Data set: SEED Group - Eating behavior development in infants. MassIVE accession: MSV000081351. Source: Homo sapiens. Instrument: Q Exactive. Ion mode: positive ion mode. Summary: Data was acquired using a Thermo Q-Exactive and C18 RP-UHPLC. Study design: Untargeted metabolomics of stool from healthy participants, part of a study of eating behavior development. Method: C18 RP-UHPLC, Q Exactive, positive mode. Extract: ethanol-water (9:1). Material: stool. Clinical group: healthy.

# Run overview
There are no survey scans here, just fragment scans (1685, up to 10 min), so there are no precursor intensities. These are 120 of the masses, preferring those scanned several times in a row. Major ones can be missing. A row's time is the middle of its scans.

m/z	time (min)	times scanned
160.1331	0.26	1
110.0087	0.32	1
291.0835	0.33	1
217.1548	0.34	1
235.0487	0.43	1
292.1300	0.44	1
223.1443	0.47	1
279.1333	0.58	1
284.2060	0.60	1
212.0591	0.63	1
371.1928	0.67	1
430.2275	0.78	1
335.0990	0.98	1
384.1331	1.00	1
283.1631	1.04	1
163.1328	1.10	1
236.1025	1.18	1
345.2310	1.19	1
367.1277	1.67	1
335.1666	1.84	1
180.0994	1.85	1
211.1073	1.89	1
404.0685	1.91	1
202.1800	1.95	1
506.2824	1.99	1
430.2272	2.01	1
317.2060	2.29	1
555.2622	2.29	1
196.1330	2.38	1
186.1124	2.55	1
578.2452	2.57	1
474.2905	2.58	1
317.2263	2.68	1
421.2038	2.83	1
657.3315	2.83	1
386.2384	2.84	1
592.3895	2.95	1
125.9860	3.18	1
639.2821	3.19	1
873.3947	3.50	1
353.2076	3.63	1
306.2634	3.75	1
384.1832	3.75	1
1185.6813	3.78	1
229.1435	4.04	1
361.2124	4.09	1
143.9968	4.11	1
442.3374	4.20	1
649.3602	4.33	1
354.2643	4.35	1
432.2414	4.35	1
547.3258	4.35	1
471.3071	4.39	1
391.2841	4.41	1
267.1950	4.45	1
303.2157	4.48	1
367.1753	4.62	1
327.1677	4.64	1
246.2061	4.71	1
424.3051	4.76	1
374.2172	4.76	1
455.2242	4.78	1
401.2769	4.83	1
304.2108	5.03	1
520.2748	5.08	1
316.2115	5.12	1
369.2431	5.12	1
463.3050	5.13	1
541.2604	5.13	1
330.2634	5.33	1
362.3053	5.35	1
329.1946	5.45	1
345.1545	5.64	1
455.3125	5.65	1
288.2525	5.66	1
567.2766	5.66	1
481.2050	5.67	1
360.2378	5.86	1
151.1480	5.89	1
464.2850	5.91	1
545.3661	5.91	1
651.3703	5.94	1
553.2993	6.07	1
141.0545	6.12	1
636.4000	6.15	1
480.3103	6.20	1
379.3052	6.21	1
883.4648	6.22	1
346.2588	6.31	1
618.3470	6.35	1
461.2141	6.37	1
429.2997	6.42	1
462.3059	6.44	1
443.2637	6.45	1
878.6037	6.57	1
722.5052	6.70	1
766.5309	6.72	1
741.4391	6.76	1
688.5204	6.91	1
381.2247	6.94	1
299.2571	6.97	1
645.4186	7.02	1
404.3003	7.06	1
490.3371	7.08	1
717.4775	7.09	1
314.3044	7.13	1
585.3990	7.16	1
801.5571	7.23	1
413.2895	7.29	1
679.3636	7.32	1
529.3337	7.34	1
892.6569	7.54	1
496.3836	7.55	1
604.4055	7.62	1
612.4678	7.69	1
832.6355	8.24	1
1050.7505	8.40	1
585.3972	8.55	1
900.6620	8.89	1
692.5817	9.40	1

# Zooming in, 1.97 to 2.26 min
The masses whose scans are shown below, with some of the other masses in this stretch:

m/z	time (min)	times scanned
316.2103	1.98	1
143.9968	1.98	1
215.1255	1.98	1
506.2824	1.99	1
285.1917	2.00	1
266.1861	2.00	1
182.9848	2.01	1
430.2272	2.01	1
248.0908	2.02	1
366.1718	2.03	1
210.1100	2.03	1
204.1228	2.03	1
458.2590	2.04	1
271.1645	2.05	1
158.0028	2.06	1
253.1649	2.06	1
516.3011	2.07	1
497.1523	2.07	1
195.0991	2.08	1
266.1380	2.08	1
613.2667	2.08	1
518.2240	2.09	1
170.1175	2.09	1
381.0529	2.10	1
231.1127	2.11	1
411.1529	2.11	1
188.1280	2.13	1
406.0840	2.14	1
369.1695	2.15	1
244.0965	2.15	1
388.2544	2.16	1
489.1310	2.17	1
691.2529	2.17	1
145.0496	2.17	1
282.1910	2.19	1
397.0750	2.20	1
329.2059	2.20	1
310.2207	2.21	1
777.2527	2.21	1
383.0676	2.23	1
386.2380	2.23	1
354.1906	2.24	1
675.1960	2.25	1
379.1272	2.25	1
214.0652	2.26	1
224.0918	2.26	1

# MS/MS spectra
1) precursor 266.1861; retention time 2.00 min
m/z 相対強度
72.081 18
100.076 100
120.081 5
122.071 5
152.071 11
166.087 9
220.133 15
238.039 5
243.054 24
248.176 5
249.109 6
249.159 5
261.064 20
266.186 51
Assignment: Likely formula C14H20N2O2 ([M+NH4]+, ion C14H24N3O2+).
Assigned peaks: 72.081 = C4H10N+; 100.076 = C5H10NO+; 120.081 = C8H10N+; 122.071 = C6H8N3+; 152.071 = C8H10NO2+; 166.087 = C9H12NO2+; 220.133 = C13H18NO2+ (loss of CH6N2); 248.176 = C14H22N3O+ (loss of H2O); 249.159 = C14H21N2O2+ (loss of NH3); 266.186 = C14H24N3O2+ precursor

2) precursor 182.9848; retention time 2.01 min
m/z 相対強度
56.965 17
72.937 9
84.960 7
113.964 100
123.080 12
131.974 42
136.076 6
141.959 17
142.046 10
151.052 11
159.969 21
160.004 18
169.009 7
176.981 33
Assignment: Likely inorganic or metal-containing ion. A better scan would help confirm this.

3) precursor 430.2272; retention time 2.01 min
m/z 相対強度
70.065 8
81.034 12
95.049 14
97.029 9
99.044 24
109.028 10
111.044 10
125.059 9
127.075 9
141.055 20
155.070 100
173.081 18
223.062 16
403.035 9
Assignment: Likely formula C17H32O11 ([M+NH4]+, ion C17H36NO11+).
Assigned peaks: 81.034 = C5H5O+; 95.049 = C6H7O+; 97.029 = C5H5O2+; 99.044 = C5H7O2+; 109.028 = C6H5O2+; 111.044 = C6H7O2+; 125.059 = C7H9O2+; 127.075 = C7H11O2+; 141.055 = C7H9O3+; 155.070 = C8H11O3+; 173.081 = C8H13O4+

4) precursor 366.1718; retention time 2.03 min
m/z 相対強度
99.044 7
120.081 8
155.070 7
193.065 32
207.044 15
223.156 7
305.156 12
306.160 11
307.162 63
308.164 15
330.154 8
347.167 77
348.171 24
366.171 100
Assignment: Best ion formula, uncertain: C13H29NNaO9+. Another ion of the same compound would help confirm this.

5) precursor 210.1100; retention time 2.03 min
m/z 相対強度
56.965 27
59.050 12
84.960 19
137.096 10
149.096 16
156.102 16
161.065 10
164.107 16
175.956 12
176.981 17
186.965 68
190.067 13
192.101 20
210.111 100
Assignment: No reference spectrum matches. No formula scored well. Small ions: 59.050 C3H7O+.

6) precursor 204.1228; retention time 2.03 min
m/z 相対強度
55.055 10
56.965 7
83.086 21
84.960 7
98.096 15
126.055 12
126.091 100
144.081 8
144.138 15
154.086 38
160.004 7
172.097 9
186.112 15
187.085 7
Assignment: Composition C9H18NO4+; not identified further.
Assigned peaks: 55.055 = C4H7+; 83.086 = C6H11+; 98.096 = C6H12N+; 126.055 = C6H8NO2+; 126.091 = C7H12NO+ (loss of C2H6O3); 154.086 = C8H12NO2+; 172.097 = C8H14NO3+ (loss of CH4O); 186.112 = C9H16NO3+ (loss of H2O)

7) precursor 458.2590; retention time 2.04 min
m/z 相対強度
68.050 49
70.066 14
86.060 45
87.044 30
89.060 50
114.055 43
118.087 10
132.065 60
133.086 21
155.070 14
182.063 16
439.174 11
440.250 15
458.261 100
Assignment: Best ion formula, uncertain: C19H40NO11+.
Assigned peaks: 68.050 = C4H6N+; 70.066 = C4H8N+; 86.060 = C4H8NO+; 87.044 = C4H7O2+; 89.060 = C4H9O2+; 114.055 = C5H8NO2+; 118.087 = C5H12NO2+; 132.065 = C5H10NO3+; 133.086 = C6H13O3+; 155.070 = C8H11O3+; 440.250 = C19H38NO10+ (loss of H2O); 458.261 = C19H40NO11+ precursor

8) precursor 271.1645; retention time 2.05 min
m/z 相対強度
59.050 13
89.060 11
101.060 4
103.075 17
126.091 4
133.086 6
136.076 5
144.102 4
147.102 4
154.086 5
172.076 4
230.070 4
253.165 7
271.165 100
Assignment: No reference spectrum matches. Ranked ion formulas (unconfirmed): C13H23N2O4+, score 0.87. If right, neutral C13H22N2O4, [M+H]+. If C13H23N2O4+: assigned ions: 172.076 C11H10NO+, 154.086 C8H12NO2+, 147.102 C7H15O3+, 144.102 C7H14NO2+, 136.076 C8H10NO+, 133.086 C6H13O3+, 126.091 C7H12NO+, 103.075 C5H11O2+, 101.060 C5H9O2+, 89.060 C4H9O2+, 59.050 C3H7O+.

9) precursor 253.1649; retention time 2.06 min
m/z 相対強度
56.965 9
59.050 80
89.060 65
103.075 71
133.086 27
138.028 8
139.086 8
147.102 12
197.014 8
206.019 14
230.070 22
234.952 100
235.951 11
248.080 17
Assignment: Likely formula C11H24O6 ([M+H]+, ion C11H25O6+).
Assigned peaks: 59.050 = C3H7O+; 89.060 = C4H9O2+; 103.075 = C5H11O2+; 133.086 = C6H13O3+; 147.102 = C7H15O3+
Structure candidates for C11H24O6 [M+H]+, most likely first: 0.34 2,5,8,11,14-Pentaoxahexadecan-16-ol, COCCOCCOCCOCCOCCO; 0.66 other

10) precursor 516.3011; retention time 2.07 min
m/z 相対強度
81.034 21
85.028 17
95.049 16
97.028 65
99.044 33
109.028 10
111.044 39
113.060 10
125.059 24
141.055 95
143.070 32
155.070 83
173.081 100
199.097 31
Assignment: Best ion formula, uncertain: C22H46NO12+.
Assigned peaks: 81.034 = C5H5O+; 85.028 = C4H5O2+; 95.049 = C6H7O+; 97.028 = C5H5O2+; 99.044 = C5H7O2+; 109.028 = C6H5O2+; 111.044 = C6H7O2+; 113.060 = C6H9O2+; 125.059 = C7H9O2+; 141.055 = C7H9O3+; 143.070 = C7H11O3+; 155.070 = C8H11O3+; 173.081 = C8H13O4+; 199.097 = C10H15O4+

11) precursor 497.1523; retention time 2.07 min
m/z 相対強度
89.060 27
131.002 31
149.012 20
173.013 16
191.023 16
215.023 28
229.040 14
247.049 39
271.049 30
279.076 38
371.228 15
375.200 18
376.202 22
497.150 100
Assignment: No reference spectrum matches. No formula scored well. Small ions: 89.060 C4H9O2+. Often a marker: 89.060 (polyethylene glycol unit); isomers are possible.

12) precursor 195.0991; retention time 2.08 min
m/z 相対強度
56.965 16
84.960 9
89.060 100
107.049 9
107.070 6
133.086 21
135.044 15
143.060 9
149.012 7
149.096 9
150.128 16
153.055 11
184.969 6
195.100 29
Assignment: Best ion formula, uncertain: C9H16NaO3+. Another ion of the same compound would help confirm this.
Assigned peaks: 89.060 = C4H9O2+; 107.049 = C7H7O+; 107.070 = C4H11O3+ (loss of C5H5Na); 133.086 = C6H13O3+ (loss of C3H3Na); 195.100 = C9H16NaO3+ precursor

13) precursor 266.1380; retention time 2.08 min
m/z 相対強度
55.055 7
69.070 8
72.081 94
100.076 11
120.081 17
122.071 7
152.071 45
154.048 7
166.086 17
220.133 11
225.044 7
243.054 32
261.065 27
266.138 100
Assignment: Composition C14H20NO4+; not identified further.
Assigned peaks: 55.055 = C4H7+; 69.070 = C5H9+; 72.081 = C4H10N+; 100.076 = C5H10NO+; 120.081 = C8H10N+; 152.071 = C8H10NO2+; 166.086 = C9H12NO2+; 220.133 = C13H18NO2+ (loss of CH2O2); 266.138 = C14H20NO4+ precursor

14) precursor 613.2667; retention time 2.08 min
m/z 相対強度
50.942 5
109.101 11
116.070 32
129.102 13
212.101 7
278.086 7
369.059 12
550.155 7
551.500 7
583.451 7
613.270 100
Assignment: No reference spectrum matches. No formula scored well. Small ions: 116.070 C5H10NO2+, 109.101 C8H13+.

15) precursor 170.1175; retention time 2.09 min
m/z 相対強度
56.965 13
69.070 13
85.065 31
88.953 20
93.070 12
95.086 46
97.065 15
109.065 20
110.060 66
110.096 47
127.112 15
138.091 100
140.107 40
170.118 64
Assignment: Likely formula C9H15NO2 ([M+H]+, ion C9H16NO2+).
Assigned peaks: 69.070 = C5H9+; 85.065 = C5H9O+ (loss of C4H7NO); 93.070 = C7H9+ (loss of C2H7NO2); 95.086 = C7H11+ (loss of C2H5NO2); 97.065 = C6H9O+ (loss of C3H7NO); 109.065 = C7H9O+ (loss of C2H7NO); 110.060 = C6H8NO+ (loss of C3H8O); 110.096 = C7H12N+ (loss of C2H4O2); 127.112 = C8H15O+ (loss of HNCO); 138.091 = C8H12NO+ (loss of CH4O); 140.107 = C8H14NO+ (loss of CH2O); 170.118 = C9H16NO2+ precursor

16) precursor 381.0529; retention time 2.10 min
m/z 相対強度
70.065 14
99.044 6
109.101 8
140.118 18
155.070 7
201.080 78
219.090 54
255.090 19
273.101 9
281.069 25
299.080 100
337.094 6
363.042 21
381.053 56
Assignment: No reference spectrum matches. Ranked ion formulas (unconfirmed): C11H17N4O7S2+, score 0.35. Mass differences fit H2O to 363.042. Small ions: 109.101 C8H13+, 70.065 C4H8N+.

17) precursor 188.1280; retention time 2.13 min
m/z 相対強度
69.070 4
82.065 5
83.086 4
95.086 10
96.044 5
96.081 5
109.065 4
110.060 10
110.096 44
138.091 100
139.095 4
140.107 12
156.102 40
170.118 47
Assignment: Likely formula C9H17NO3 ([M+H]+, ion C9H18NO3+).
Assigned peaks: 69.070 = C5H9+; 82.065 = C5H8N+; 95.086 = C7H11+ (loss of C2H7NO3); 96.044 = C5H6NO+; 96.081 = C6H10N+ (loss of C3H8O3); 109.065 = C7H9O+; 110.060 = C6H8NO+; 110.096 = C7H12N+ (loss of C2H6O3); 138.091 = C8H12NO+; 140.107 = C8H14NO+ (loss of CH4O2); 156.102 = C8H14NO2+ (loss of CH4O); 170.118 = C9H16NO2+ (loss of H2O)

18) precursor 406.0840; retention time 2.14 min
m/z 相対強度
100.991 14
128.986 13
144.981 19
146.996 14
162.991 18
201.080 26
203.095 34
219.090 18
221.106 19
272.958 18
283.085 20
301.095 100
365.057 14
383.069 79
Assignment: Reads as calcium adduct ion (CaC14H24NO8S+).

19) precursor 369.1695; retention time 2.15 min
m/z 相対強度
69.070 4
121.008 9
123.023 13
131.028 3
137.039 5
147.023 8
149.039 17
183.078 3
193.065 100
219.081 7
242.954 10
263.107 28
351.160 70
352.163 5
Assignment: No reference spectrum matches. Ranked ion formulas (unconfirmed): C16H26N4O4P+, score 0.09. Mass differences fit H2O to 351.160.

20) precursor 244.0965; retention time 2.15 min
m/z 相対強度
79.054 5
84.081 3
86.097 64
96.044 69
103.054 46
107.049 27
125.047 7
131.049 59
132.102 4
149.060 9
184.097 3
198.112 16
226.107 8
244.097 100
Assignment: Best ion formula, uncertain: C14H14NO3+.
Assigned peaks: 79.054 = C6H7+; 96.044 = C5H6NO+; 103.054 = C8H7+; 107.049 = C7H7O+; 125.047 = C6H7NO2+•; 131.049 = C9H7O+; 149.060 = C9H9O2+ (loss of C5H5NO); 244.097 = C14H14NO3+ precursor
Structure candidates for C14H14NO3 [M]+, most likely first: 0.46 2-(3-hydroxypyridin-1-ium-1-yl)-3-phenylpropanoate, O=C(O)C(Cc1ccccc1)[n+]1cccc(O)c1; 0.54 other

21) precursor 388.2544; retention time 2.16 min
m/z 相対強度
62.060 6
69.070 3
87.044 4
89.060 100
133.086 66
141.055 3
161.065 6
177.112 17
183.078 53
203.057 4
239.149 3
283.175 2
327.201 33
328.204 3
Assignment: Likely Octaethylene glycol, OCCOCCOCCOCCOCCOCCOCCOCCO (C16H34O9, [M+NH4]+). Likely class: Organooxygen compounds.
Assigned peaks: 87.044 = C4H7O2+; 89.060 = C4H9O2+ (*CCOCCO); 133.086 = C6H13O3+ (*CCOCCOCCO); 177.112 = C8H17O4+ (*CCOCCOCCOCCO); 327.201 = C14H31O8+ (*OCCOCCOCCOCCOCCOCCOCCO)
Structure candidates for C16H34O9 [M+NH4]+, most likely first: 0.85 Octaethylene glycol, OCCOCCOCCOCCOCCOCCOCCOCCO; 0.15 other

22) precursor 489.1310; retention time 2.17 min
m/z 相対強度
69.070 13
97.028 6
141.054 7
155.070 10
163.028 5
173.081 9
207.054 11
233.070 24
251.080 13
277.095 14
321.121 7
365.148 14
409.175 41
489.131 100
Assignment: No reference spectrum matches. No formula scored well. Mass differences fit SO3 to 409.175. Small ions: 155.070 C8H11O3+, 97.028 C5H5O2+, 69.070 C5H9+.

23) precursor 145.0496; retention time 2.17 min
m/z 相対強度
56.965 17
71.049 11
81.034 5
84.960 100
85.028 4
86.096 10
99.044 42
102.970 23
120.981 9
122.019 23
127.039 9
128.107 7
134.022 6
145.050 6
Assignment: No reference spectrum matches. No formula scored well. Mass differences fit CH2O2 to 99.044, C2H2O3 to 71.049. Small ions: 81.034 C5H5O+, 71.049 C4H7O+.

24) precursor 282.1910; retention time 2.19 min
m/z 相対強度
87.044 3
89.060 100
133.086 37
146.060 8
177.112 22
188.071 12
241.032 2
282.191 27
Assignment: Likely 18-Crown-6, C1COCCOCCOCCOCCOCCO1 (C12H24O6, [M+NH4]+).
Assigned peaks: 89.060 = C4H9O2+; 133.086 = C6H13O3+; 177.112 = C8H17O4+; 282.191 = C12H28NO6+ precursor
Structure candidates for C12H24O6 [M+NH4]+, most likely first: 0.79 18-Crown-6, C1COCCOCCOCCOCCOCCO1; 0.21 other

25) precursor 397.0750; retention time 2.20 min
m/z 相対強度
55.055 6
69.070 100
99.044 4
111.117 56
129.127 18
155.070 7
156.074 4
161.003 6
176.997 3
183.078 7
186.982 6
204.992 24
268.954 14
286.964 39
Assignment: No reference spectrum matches. Ranked ion formulas (unconfirmed): C11H18N4O10P+, score 0.18. Small ions: 111.117 C8H15+, 69.070 C5H9+, 55.055 C4H7+.

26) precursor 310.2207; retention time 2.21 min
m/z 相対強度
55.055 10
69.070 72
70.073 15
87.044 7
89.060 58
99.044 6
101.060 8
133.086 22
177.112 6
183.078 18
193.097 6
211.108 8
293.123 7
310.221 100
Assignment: Best ion formula, uncertain: C14H32NO6+. A better scan would help confirm this.
Assigned peaks: 55.055 = C4H7+; 69.070 = C5H9+; 87.044 = C4H7O2+; 89.060 = C4H9O2+; 99.044 = C5H7O2+; 101.060 = C5H9O2+; 133.086 = C6H13O3+; 177.112 = C8H17O4+; 310.221 = C14H32NO6+ precursor

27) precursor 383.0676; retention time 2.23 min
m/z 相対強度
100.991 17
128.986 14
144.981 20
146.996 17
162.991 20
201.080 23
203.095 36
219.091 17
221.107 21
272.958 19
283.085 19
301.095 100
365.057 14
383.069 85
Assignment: Reads as calcium adduct ion (CaC12H23O9S+).

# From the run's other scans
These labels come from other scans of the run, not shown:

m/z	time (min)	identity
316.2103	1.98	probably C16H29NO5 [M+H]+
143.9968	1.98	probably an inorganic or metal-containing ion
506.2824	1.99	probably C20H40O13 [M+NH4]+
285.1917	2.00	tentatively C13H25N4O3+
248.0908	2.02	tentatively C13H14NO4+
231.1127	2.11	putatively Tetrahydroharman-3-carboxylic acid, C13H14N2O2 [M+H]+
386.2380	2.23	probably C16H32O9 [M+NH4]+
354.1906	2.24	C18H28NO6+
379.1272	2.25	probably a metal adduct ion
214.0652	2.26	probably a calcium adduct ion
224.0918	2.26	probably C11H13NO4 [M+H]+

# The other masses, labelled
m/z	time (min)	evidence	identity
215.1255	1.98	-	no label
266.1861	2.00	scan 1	probably C14H20N2O2 [M+NH4]+
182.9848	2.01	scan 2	probably an inorganic or metal-containing ion
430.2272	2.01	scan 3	probably C17H32O11 [M+NH4]+
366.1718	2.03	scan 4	tentatively C13H29NNaO9+
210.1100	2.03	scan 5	no label
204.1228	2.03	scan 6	C9H18NO4+
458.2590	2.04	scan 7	tentatively C19H40NO11+
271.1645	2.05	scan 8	no label
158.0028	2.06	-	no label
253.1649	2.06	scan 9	probably C11H24O6 [M+H]+
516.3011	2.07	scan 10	tentatively C22H46NO12+
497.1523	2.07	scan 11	no label
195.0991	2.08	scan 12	tentatively C9H16NaO3+
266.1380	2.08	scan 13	C14H20NO4+
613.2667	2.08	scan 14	no label
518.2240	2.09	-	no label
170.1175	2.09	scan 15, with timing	probably [M+H-H2O]+ of the molecule that gives 188.1280 (C9H17NO3)
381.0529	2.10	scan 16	no label
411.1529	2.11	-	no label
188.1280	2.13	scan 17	probably C9H17NO3 [M+H]+
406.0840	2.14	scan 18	probably a calcium adduct ion
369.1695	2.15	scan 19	no label
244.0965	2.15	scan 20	tentatively C14H14NO3+
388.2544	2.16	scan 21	likely Octaethylene glycol, C16H34O9 [M+NH4]+, usually a lab contaminant
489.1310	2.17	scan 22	no label
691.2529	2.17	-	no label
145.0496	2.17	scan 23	no label
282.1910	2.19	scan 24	likely 18-Crown-6, C12H24O6 [M+NH4]+, usually a lab contaminant
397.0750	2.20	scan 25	no label
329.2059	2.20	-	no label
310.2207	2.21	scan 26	tentatively C14H32NO6+
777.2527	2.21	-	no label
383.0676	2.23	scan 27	probably a calcium adduct ion
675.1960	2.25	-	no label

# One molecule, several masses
- At 2.13 min, 2 masses probably come from one molecule, C9H17NO3: 188.1280 [M+H]+ and 170.1175 [M+H-H2O]+.